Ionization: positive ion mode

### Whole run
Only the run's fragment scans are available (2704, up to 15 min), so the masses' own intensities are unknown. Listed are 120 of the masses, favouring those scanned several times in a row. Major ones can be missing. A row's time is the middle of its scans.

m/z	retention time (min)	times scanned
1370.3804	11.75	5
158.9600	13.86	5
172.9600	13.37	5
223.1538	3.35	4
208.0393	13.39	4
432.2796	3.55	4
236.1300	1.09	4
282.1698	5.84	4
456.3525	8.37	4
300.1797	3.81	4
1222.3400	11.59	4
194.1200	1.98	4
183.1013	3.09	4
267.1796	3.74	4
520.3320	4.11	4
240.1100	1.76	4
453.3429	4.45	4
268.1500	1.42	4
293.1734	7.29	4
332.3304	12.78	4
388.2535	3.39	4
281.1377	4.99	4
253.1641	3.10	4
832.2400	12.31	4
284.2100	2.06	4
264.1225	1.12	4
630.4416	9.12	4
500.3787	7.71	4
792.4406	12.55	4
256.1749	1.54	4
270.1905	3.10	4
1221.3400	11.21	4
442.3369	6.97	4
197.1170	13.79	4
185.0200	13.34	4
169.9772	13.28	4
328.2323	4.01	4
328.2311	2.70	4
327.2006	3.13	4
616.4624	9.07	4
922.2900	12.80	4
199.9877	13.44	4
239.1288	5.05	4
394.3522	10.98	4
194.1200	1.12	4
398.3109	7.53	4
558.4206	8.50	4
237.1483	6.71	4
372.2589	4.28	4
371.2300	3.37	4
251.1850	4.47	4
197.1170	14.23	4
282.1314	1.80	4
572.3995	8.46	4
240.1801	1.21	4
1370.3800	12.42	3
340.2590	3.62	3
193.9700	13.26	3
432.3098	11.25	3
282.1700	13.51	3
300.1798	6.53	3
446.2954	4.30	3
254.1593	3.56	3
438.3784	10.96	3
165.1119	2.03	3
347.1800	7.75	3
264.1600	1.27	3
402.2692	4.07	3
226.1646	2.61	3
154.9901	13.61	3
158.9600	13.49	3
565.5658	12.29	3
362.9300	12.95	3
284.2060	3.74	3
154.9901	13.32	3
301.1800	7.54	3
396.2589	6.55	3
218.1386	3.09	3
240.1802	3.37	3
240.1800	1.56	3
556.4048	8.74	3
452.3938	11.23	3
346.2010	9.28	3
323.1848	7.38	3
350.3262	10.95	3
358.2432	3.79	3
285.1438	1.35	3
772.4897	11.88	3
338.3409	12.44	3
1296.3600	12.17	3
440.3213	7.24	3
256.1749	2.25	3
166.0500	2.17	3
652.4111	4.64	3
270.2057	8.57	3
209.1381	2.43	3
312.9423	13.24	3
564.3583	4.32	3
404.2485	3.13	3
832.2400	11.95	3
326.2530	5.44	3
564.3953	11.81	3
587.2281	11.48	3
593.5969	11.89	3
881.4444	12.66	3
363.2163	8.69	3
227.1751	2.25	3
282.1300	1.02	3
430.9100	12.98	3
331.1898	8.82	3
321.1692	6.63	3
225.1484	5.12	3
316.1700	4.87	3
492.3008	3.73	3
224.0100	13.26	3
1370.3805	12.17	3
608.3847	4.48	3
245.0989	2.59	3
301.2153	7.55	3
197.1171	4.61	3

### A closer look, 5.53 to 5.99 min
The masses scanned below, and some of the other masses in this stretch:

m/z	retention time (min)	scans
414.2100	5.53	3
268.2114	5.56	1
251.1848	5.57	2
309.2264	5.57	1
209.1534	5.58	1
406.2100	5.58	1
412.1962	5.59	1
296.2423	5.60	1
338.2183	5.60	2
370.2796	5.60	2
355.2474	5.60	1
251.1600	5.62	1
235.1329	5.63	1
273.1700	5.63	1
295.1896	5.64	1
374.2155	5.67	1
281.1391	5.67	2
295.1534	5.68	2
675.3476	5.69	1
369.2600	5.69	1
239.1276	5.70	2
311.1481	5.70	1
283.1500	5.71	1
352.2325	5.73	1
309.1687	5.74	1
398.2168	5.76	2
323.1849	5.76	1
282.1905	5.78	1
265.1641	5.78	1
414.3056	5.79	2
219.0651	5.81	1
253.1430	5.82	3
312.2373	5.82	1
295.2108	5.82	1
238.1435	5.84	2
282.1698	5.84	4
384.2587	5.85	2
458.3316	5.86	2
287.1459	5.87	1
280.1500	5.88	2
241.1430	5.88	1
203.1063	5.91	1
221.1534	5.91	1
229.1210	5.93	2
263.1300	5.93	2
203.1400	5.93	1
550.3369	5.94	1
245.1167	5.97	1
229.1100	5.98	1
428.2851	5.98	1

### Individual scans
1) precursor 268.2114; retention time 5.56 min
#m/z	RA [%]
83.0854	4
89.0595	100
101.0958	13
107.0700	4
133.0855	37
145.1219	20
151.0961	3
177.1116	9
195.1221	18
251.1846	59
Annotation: C12H26O5, seen as [M+NH4]+; assigned to Tetraethyleneglycol monobutyl ether, CCCCOCCOCCOCCOCCO.
Peaks: 83.0854 = C6H11+; 89.0595 = C4H9O2+; 101.0958 = C6H13O+; 145.1219 = C8H17O2+; 195.1221 = C8H19O5+; 251.1846 = C12H27O5+
Candidates for C12H26O5 [M+NH4]+, with the chance of each: Tetraethyleneglycol monobutyl ether, CCCCOCCOCCOCCOCCO: 92%; none of these: 8%

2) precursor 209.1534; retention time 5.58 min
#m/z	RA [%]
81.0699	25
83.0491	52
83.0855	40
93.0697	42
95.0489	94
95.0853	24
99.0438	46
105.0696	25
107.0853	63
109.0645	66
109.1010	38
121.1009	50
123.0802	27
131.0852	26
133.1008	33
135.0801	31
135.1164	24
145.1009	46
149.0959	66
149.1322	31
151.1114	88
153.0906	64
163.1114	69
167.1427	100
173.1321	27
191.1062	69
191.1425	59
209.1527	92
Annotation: Composition C13H21O2+; not identified further.
Peaks: 81.0699 = C6H9+; 83.0491 = C5H7O+; 83.0855 = C6H11+; 93.0697 = C7H9+; 95.0489 = C6H7O+; 95.0853 = C7H11+; 99.0438 = C5H7O2+; 105.0696 = C8H9+; 107.0853 = C8H11+; 109.0645 = C7H9O+; 109.1010 = C8H13+; 123.0802 = C8H11O+; 131.0852 = C10H11+; 135.0801 = C9H11O+; 135.1164 = C10H15+; 149.0959 = C10H13O+; 149.1322 = C11H17+; 151.1114 = C10H15O+; 153.0906 = C9H13O2+; 163.1114 = C11H15O+; 167.1427 = C11H19O+; 173.1321 = C13H17+; 191.1425 = C13H19O+; 209.1527 = C13H21O2+ (precursor)

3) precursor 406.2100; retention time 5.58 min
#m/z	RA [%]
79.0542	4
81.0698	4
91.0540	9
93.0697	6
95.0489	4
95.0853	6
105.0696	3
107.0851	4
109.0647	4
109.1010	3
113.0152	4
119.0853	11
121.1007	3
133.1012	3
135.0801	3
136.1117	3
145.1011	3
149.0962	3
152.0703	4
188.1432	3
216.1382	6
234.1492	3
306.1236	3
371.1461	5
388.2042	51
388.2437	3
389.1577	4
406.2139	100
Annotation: Small ions: 152.0703 C8H10NO2+, 149.0962 C10H13O+, 136.1117 C9H14N+, 135.0801 C9H11O+, 119.0853 C9H11+, 109.1010 C8H13+, 109.0647 C7H9O+, 107.0851 C8H11+, 105.0696 C8H9+, 95.0853 C7H11+, 95.0489 C6H7O+, 93.0697 C7H9+, 91.0540 C7H7+, 81.0698 C6H9+, 79.0542 C6H7+.

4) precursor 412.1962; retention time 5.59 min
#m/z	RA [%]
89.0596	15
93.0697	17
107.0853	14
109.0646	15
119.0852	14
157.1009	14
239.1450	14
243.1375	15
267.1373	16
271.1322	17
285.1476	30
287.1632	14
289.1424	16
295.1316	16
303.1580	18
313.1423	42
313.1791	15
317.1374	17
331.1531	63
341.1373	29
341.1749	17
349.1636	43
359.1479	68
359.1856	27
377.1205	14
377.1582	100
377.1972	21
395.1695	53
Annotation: C20H30NO8+; most likely C20H26O8 as [M+NH4]+. No structure assigned.
Peaks: 89.0596 = C4H9O2+; 93.0697 = C7H9+; 107.0853 = C8H11+; 109.0646 = C7H9O+; 119.0852 = C9H11+; 157.1009 = C12H13+; 243.1375 = C16H19O2+; 267.1373 = C18H19O2+; 271.1322 = C17H19O3+; 285.1476 = C18H21O3+; 287.1632 = C18H23O3+; 289.1424 = C17H21O4+; 295.1316 = C19H19O3+; 303.1580 = C18H23O4+; 313.1423 = C19H21O4+; 317.1374 = C18H21O5+; 331.1531 = C19H23O5+; 341.1373 = C20H21O5+; 349.1636 = C19H25O6+; 359.1479 = C20H23O6+; 377.1582 = C20H25O7+; 395.1695 = C20H27O8+

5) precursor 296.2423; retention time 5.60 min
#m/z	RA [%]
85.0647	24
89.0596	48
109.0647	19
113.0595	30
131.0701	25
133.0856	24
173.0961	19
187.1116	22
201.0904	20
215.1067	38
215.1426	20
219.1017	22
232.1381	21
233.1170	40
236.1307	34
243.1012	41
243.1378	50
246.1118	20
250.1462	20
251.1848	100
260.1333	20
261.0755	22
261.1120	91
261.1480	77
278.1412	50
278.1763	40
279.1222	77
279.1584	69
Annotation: C14H34NO5+; most likely C14H30O5 as [M+NH4]+. No structure assigned. Some main peaks are unassigned, so the spectrum may be mixed.

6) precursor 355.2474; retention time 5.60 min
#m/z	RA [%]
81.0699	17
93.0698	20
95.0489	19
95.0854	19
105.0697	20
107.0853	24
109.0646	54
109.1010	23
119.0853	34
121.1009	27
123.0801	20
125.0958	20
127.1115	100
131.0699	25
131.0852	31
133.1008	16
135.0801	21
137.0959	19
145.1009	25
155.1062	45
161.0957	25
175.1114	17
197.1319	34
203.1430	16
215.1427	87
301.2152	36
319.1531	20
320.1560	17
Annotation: Neutral losses: 3 H2O to 301.2152. Small ions: 155.1062 C9H15O2+, 137.0959 C9H13O+, 135.0801 C9H11O+, 131.0852 C10H11+, 131.0699 C6H11O3+, 127.1115 C8H15O+, 125.0958 C8H13O+, 123.0801 C8H11O+, 119.0853 C9H11+, 109.1010 C8H13+, 109.0646 C7H9O+, 107.0853 C8H11+, 105.0697 C8H9+, 95.0854 C7H11+, 95.0489 C6H7O+, 93.0698 C7H9+, 81.0699 C6H9+.

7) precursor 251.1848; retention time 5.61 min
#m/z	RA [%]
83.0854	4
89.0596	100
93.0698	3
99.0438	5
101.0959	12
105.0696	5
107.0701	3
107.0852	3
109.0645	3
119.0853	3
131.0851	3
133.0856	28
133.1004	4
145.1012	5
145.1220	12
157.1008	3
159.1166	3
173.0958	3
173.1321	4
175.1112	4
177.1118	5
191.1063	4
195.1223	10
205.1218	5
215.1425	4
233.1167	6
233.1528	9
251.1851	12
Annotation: Comes out with scan 1, and the two masses fit one molecule, C12H26O5, as [M+NH4]+ there and [M+H]+ here. [M+H]+ of C12H26O5. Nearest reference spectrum Tetraethyleneglycol monobutyl ether, CCCCOCCOCCOCCOCCO; the fit is partial, so an isomer is as likely.
Peaks: 83.0854 = C6H11+; 89.0596 = C4H9O2+; 101.0959 = C6H13O+; 107.0701 = C4H11O3+; 145.1220 = C8H17O2+; 177.1118 = C8H17O4+; 195.1223 = C8H19O5+; 251.1851 = C12H27O5+ (precursor)

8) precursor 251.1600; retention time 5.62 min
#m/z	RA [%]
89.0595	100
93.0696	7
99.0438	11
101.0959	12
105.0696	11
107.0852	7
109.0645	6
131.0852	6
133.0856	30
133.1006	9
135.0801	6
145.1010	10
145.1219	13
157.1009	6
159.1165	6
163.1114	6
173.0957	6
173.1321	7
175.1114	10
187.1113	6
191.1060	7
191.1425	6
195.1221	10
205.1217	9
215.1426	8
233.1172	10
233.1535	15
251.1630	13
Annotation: Small ions: 145.1219 C8H17O2+, 101.0959 C6H13O+, 99.0438 C5H7O2+, 89.0595 C4H9O2+. Formula candidates: C10H23N2O5+ 0.14.

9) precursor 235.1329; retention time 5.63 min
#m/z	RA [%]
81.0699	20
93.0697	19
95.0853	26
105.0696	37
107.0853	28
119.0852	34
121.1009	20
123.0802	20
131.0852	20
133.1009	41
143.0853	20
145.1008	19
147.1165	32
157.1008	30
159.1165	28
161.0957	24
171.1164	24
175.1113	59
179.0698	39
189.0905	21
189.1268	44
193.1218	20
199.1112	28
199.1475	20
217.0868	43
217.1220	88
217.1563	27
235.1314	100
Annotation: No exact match. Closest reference: artemisinin, CC1CCC2C(C)C(=O)OC3OC4(C)CCC1C32OO4 ([M+H-H2O]+ 265.1434), shifted by -30.0106 (-CH2O). That gives C14H19O3+. The link is tentative.
Peaks: 81.0699 = C6H9+; 93.0697 = C7H9+; 95.0853 = C7H11+; 105.0696 = C8H9+; 107.0853 = C8H11+; 119.0852 = C9H11+; 123.0802 = C8H11O+; 131.0852 = C10H11+; 143.0853 = C11H11+; 147.1165 = C11H15+; 157.1008 = C12H13+; 161.0957 = C11H13O+; 171.1164 = C13H15+; 175.1113 = C12H15O+; 189.0905 = C12H13O2+; 189.1268 = C13H17O+; 199.1112 = C14H15O+; 217.1220 = C14H17O2+; 235.1314 = C14H19O3+ (precursor)

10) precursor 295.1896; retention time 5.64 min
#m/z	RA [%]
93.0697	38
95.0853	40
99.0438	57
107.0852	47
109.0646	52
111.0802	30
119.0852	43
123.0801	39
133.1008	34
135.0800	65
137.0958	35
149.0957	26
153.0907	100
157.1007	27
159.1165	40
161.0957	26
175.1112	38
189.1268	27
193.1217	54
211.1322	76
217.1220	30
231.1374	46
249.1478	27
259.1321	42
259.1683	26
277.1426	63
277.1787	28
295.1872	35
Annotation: C17H27O4+; most likely C17H26O4 as [M+H]+. No structure assigned.
Peaks: 93.0697 = C7H9+; 95.0853 = C7H11+; 99.0438 = C5H7O2+; 107.0852 = C8H11+; 109.0646 = C7H9O+; 111.0802 = C7H11O+; 119.0852 = C9H11+; 123.0801 = C8H11O+; 135.0800 = C9H11O+; 137.0958 = C9H13O+; 149.0957 = C10H13O+; 153.0907 = C9H13O2+; 157.1007 = C12H13+; 161.0957 = C11H13O+; 175.1112 = C12H15O+; 189.1268 = C13H17O+; 193.1217 = C12H17O2+; 211.1322 = C12H19O3+; 217.1220 = C14H17O2+; 231.1374 = C15H19O2+; 249.1478 = C15H21O3+; 259.1683 = C17H23O2+; 277.1787 = C17H25O3+; 295.1872 = C17H27O4+ (precursor)

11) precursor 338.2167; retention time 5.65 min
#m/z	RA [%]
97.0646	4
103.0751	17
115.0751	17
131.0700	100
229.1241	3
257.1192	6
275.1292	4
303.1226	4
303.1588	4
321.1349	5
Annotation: C15H32NO7+; most likely C15H28O7 as [M+NH4]+. No structure assigned.
Peaks: 103.0751 = C5H11O2+; 115.0751 = C6H11O2+; 131.0700 = C6H11O3+

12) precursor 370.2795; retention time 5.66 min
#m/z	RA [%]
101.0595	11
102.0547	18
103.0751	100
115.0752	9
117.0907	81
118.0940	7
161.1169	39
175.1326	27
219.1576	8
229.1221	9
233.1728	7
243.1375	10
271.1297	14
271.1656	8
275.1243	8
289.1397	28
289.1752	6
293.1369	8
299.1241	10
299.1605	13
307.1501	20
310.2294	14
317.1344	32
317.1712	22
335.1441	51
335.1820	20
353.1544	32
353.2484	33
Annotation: C17H40NO7+; most likely C17H36O7 as [M+NH4]+. No structure assigned.

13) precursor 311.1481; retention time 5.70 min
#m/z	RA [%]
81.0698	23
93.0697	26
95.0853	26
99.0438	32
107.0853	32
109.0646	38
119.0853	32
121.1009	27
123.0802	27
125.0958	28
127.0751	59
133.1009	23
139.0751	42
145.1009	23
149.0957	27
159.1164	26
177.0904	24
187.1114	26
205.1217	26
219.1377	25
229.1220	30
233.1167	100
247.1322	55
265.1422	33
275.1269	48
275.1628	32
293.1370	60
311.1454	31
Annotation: C16H23O6+; most likely C16H22O6 as [M+H]+. No structure assigned.
Peaks: 81.0698 = C6H9+; 93.0697 = C7H9+; 95.0853 = C7H11+; 99.0438 = C5H7O2+; 107.0853 = C8H11+; 109.0646 = C7H9O+; 119.0853 = C9H11+; 123.0802 = C8H11O+; 125.0958 = C8H13O+; 127.0751 = C7H11O2+; 139.0751 = C8H11O2+; 149.0957 = C10H13O+; 177.0904 = C11H13O2+; 187.1114 = C13H15O+; 205.1217 = C13H17O2+; 219.1377 = C14H19O2+; 229.1220 = C15H17O2+; 233.1167 = C14H17O3+; 247.1322 = C15H19O3+; 265.1422 = C15H21O4+; 275.1269 = C16H19O4+; 293.1370 = C16H21O5+; 311.1454 = C16H23O6+ (precursor)

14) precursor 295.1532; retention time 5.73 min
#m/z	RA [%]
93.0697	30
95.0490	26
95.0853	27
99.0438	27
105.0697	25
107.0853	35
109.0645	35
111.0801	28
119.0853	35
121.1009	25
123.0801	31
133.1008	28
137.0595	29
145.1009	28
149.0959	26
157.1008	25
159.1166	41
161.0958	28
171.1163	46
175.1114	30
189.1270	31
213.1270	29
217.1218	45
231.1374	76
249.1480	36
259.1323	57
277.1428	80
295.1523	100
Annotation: C16H23O5+; most likely C16H22O5 as [M+H]+. No structure assigned.
Peaks: 93.0697 = C7H9+; 95.0490 = C6H7O+; 95.0853 = C7H11+; 99.0438 = C5H7O2+; 105.0697 = C8H9+; 107.0853 = C8H11+; 109.0645 = C7H9O+; 111.0801 = C7H11O+; 119.0853 = C9H11+; 123.0801 = C8H11O+; 137.0595 = C8H9O2+; 149.0959 = C10H13O+; 157.1008 = C12H13+; 161.0958 = C11H13O+; 171.1163 = C13H15+; 175.1114 = C12H15O+; 189.1270 = C13H17O+; 213.1270 = C15H17O+; 217.1218 = C14H17O2+; 231.1374 = C15H19O2+; 249.1480 = C15H21O3+; 259.1323 = C16H19O3+; 277.1428 = C16H21O4+; 295.1523 = C16H23O5+ (precursor)

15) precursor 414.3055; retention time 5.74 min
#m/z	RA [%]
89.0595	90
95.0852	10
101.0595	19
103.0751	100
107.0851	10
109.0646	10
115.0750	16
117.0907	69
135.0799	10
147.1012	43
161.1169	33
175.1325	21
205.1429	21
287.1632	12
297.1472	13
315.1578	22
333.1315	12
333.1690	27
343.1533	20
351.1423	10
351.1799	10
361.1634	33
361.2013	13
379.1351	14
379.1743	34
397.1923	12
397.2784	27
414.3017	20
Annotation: C19H44NO8+; most likely C19H40O8 as [M+NH4]+. No structure assigned.
Peaks: 89.0595 = C4H9O2+; 95.0852 = C7H11+; 101.0595 = C5H9O2+; 103.0751 = C5H11O2+; 107.0851 = C8H11+; 109.0646 = C7H9O+; 115.0750 = C6H11O2+; 117.0907 = C6H13O2+; 135.0799 = C9H11O+; 147.1012 = C7H15O3+; 161.1169 = C8H17O3+; 175.1325 = C9H19O3+; 205.1429 = C10H21O4+; 397.2784 = C19H41O8+; 414.3017 = C19H44NO8+ (precursor)
Candidates for C19H40O8 [M+NH4]+, with the chance of each: OCCCOCCCOCCCOCCCOCCCOCCOCCO (in silico): 10%; none of these: 90%

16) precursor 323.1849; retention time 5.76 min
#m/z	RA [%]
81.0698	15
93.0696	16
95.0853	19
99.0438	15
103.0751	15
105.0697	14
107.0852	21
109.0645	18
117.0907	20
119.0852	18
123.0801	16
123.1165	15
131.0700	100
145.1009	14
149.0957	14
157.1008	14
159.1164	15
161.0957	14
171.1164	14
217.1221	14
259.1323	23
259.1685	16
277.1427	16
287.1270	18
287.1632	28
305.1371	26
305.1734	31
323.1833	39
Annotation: Composition C18H27O5+; not identified further.
Peaks: 81.0698 = C6H9+; 93.0696 = C7H9+; 95.0853 = C7H11+; 99.0438 = C5H7O2+; 103.0751 = C5H11O2+; 105.0697 = C8H9+; 107.0852 = C8H11+; 109.0645 = C7H9O+; 117.0907 = C6H13O2+; 119.0852 = C9H11+; 123.0801 = C8H11O+; 123.1165 = C9H15+; 131.0700 = C6H11O3+; 149.0957 = C10H13O+; 157.1008 = C12H13+; 161.0957 = C11H13O+; 171.1164 = C13H15+; 217.1221 = C14H17O2+; 259.1323 = C16H19O3+; 259.1685 = C17H23O2+; 277.1427 = C16H21O4+; 287.1632 = C18H23O3+; 305.1734 = C18H25O4+; 323.1833 = C18H27O5+ (precursor)

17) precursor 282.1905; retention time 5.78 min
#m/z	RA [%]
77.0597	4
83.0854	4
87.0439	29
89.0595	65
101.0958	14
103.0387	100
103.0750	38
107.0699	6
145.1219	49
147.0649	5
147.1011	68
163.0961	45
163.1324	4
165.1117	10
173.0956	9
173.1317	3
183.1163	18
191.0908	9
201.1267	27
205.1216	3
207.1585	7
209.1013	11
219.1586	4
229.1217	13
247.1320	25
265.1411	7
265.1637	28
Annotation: Tentatively 2-[2-[2-(2-butoxyethoxy)ethoxy]ethoxy]acetic acid, CCCCOCCOCCOCCOCC(=O)O (C12H24O6, [M+NH4]+).
Peaks: 83.0854 = C6H11+; 87.0439 = C4H7O2+; 89.0595 = C4H9O2+; 101.0958 = C6H13O+; 103.0387 = C4H7O3+; 103.0750 = C5H11O2+; 107.0699 = C4H11O3+; 145.1219 = C8H17O2+; 147.0649 = C6H11O4+; 147.1011 = C7H15O3+; 163.0961 = C7H15O4+; 163.1324 = C8H19O3+; 165.1117 = C7H17O4+; 207.1585 = C10H23O4+; 209.1013 = C8H17O6+; 219.1586 = C11H23O4+; 265.1637 = C12H25O6+
Candidates for C12H24O6 [M+NH4]+, with the chance of each: 2-[2-[2-(2-butoxyethoxy)ethoxy]ethoxy]acetic acid, CCCCOCCOCCOCCOCC(=O)O: 50%; none of these: 50%

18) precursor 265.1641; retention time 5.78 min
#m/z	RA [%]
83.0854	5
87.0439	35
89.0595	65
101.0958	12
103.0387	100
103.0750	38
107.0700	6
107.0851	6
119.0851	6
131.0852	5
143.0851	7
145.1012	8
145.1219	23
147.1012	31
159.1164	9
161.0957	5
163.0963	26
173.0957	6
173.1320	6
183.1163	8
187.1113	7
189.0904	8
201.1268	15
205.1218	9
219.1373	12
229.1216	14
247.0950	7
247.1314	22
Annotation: Elutes with scan 17, and together they fit one molecule, C12H24O6, as [M+NH4]+ there and [M+H]+ here. So this ion is probably C12H25O6+.
Peaks: 83.0854 = C6H11+; 87.0439 = C4H7O2+; 89.0595 = C4H9O2+; 101.0958 = C6H13O+; 103.0387 = C4H7O3+; 103.0750 = C5H11O2+; 107.0700 = C4H11O3+; 107.0851 = C8H11+; 119.0851 = C9H11+; 131.0852 = C10H11+; 143.0851 = C11H11+; 145.1219 = C8H17O2+; 147.1012 = C7H15O3+; 161.0957 = C11H13O+; 163.0963 = C7H15O4+
Candidates for C12H24O6 [M+H]+, with the chance of each: 2-[2-[2-(2-butoxyethoxy)ethoxy]ethoxy]acetic acid, CCCCOCCOCCOCCOCC(=O)O: 18%; none of these: 82%

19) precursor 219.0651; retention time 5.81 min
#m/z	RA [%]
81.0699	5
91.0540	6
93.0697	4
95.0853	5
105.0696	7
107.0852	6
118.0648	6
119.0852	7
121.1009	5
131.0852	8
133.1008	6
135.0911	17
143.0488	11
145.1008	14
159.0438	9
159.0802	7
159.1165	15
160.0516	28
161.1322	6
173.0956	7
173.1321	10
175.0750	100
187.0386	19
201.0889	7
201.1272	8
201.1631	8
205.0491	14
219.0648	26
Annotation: Composition C12H11O4+; not identified further.
Peaks: 91.0540 = C7H7+; 105.0696 = C8H9+; 119.0852 = C9H11+; 131.0852 = C10H11+; 143.0488 = C10H7O+; 159.0438 = C10H7O2+; 160.0516 = C10H8O2+•; 175.0750 = C11H11O2+; 187.0386 = C11H7O3+; 205.0491 = C11H9O4+; 219.0648 = C12H11O4+ (precursor)

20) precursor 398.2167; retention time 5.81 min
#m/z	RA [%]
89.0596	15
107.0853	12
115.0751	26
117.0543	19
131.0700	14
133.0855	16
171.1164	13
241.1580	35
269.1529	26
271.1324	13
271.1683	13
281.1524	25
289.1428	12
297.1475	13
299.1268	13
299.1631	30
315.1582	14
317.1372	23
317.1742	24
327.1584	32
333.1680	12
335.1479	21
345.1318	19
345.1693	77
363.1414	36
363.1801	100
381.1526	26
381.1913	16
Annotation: C20H32NO7+; most likely C20H28O7 as [M+NH4]+. No structure assigned.
Peaks: 89.0596 = C4H9O2+; 107.0853 = C8H11+; 115.0751 = C6H11O2+; 117.0543 = C5H9O3+; 131.0700 = C6H11O3+; 171.1164 = C13H15+; 241.1580 = C17H21O+; 269.1529 = C18H21O2+; 271.1324 = C17H19O3+; 271.1683 = C18H23O2+; 281.1524 = C19H21O2+; 289.1428 = C17H21O4+; 297.1475 = C19H21O3+; 299.1268 = C18H19O4+; 299.1631 = C19H23O3+; 315.1582 = C19H23O4+; 317.1372 = C18H21O5+; 317.1742 = C19H25O4+; 327.1584 = C20H23O4+; 333.1680 = C19H25O5+; 335.1479 = C18H23O6+; 345.1693 = C20H25O5+; 363.1801 = C20H27O6+; 381.1913 = C20H29O7+

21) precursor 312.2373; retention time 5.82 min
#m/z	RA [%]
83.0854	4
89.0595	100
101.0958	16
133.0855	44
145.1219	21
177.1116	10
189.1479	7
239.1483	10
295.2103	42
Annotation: [M+NH4]+ of C14H30O6, probably 2-[2-[2-[2-(2-butoxyethoxy)ethoxy]ethoxy]ethoxy]ethanol, CCCCOCCOCCOCCOCCOCCO.
Peaks: 89.0595 = C4H9O2+; 101.0958 = C6H13O+; 145.1219 = C8H17O2+; 239.1483 = C10H23O6+; 295.2103 = C14H31O6+
Candidates for C14H30O6 [M+NH4]+, with the chance of each: 2-[2-[2-[2-(2-butoxyethoxy)ethoxy]ethoxy]ethoxy]ethanol, CCCCOCCOCCOCCOCCOCCO: 73%; none of these: 27%

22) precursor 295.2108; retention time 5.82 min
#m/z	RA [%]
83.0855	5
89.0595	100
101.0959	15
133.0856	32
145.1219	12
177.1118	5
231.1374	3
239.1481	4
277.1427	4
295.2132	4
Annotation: Comes out with scan 21, and together they fit one molecule, C14H30O6, as [M+NH4]+ there and [M+H]+ here. So this ion is probably C14H31O6+.
Peaks: 83.0855 = C6H11+; 89.0595 = C4H9O2+; 101.0959 = C6H13O+; 145.1219 = C8H17O2+; 177.1118 = C8H17O4+; 295.2132 = C14H31O6+ (precursor)

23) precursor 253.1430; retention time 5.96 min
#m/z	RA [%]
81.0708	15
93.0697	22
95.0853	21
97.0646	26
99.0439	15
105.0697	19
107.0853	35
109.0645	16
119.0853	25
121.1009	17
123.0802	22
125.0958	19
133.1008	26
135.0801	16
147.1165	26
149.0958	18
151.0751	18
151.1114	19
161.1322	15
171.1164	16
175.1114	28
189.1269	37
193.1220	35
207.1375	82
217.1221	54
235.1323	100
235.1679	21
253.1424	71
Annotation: Composition C14H21O4+; not identified further.
Peaks: 93.0697 = C7H9+; 95.0853 = C7H11+; 97.0646 = C6H9O+; 99.0439 = C5H7O2+; 105.0697 = C8H9+; 107.0853 = C8H11+; 109.0645 = C7H9O+; 119.0853 = C9H11+; 123.0802 = C8H11O+; 125.0958 = C8H13O+; 135.0801 = C9H11O+; 147.1165 = C11H15+; 149.0958 = C10H13O+; 151.0751 = C9H11O2+; 151.1114 = C10H15O+; 161.1322 = C12H17+; 171.1164 = C13H15+; 175.1114 = C12H15O+; 189.1269 = C13H17O+; 193.1220 = C12H17O2+; 207.1375 = C13H19O2+; 217.1221 = C14H17O2+; 235.1323 = C14H19O3+; 253.1424 = C14H21O4+ (precursor)

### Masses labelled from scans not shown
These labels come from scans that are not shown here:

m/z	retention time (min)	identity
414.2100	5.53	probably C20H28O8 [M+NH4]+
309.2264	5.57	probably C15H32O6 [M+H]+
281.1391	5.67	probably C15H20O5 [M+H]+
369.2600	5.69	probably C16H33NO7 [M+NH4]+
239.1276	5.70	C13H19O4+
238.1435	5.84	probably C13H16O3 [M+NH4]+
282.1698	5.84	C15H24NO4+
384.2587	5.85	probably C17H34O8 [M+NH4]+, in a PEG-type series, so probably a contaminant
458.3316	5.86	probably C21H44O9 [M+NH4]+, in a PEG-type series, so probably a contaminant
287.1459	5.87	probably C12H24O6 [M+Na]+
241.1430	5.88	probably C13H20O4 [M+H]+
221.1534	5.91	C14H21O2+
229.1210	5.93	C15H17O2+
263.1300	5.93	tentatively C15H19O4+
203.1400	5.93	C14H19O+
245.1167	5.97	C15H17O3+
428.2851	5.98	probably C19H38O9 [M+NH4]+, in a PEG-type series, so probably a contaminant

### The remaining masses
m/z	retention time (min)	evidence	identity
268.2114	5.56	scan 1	Tetraethyleneglycol monobutyl ether, C12H26O5 [M+NH4]+, usually a lab contaminant
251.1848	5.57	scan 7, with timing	probably [M+H]+ of the molecule that gives 268.2114 (Tetraethyleneglycol monobutyl ether), usually a lab contaminant
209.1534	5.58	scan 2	C13H21O2+
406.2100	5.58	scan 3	unlabelled
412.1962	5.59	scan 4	probably C20H26O8 [M+NH4]+
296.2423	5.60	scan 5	probably C14H30O5 [M+NH4]+ (the spectrum may be mixed)
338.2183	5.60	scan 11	probably C15H28O7 [M+NH4]+
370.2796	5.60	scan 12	probably C17H36O7 [M+NH4]+, in a PEG-type series, so probably a contaminant
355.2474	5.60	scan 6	unlabelled
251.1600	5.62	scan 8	unlabelled
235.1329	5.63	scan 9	C14H19O3+
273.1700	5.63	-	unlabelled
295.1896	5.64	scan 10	probably C17H26O4 [M+H]+
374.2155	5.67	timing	probably [M+Na]+ of the molecule that gives 369.2600 (C16H33NO7)
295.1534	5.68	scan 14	probably C16H22O5 [M+H]+
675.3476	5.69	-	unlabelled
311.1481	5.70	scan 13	probably C16H22O6 [M+H]+
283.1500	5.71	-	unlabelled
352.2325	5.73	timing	probably [M+H]+ of the molecule that gives 369.2600 (C16H33NO7)
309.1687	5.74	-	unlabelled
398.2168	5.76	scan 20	probably C20H28O7 [M+NH4]+
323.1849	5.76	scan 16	C18H27O5+
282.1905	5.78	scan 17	tentatively 2-[2-[2-(2-butoxyethoxy)ethoxy]ethoxy]acetic acid, C12H24O6 [M+NH4]+, usually a lab contaminant
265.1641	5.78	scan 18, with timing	probably [M+H]+ of the molecule that gives 282.1905 (C12H24O6), usually a lab contaminant
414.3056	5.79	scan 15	probably C19H40O8 [M+NH4]+, in a PEG-type series, so probably a contaminant
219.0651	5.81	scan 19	C12H11O4+
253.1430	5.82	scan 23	C14H21O4+
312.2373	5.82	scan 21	likely 2-[2-[2-[2-(2-butoxyethoxy)ethoxy]ethoxy]ethoxy]ethanol, C14H30O6 [M+NH4]+, usually a lab contaminant
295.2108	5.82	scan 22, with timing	probably [M+H]+ of the molecule that gives 312.2373 (C14H30O6), usually a lab contaminant
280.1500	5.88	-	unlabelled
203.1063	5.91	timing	probably [M+H-H2O]+ of the molecule that gives 238.1435 (C13H16O3)
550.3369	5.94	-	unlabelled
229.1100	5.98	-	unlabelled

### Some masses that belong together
- At 5.56 min, 2 masses probably come from one molecule, Tetraethyleneglycol monobutyl ether (C12H26O5), usually a lab contaminant: 268.2114 [M+NH4]+ and 251.1848 [M+H]+.
- At 5.69 min, 3 masses probably come from one molecule, C16H33NO7: 369.2600 [M+NH4]+, 352.2325 [M+H]+ and 374.2155 [M+Na]+.
- At 5.78 min, 2 masses probably come from one molecule, tentatively 2-[2-[2-(2-butoxyethoxy)ethoxy]ethoxy]acetic acid (C12H24O6), usually a lab contaminant: 282.1905 [M+NH4]+ and 265.1641 [M+H]+.
- At 5.82 min, 2 masses probably come from one molecule, likely 2-[2-[2-[2-(2-butoxyethoxy)ethoxy]ethoxy]ethoxy]ethanol (C14H30O6), usually a lab contaminant: 312.2373 [M+NH4]+ and 295.2108 [M+H]+.
- At 5.84 min, 2 masses probably come from one molecule, C13H16O3: 238.1435 [M+NH4]+ and 203.1063 [M+H-H2O]+.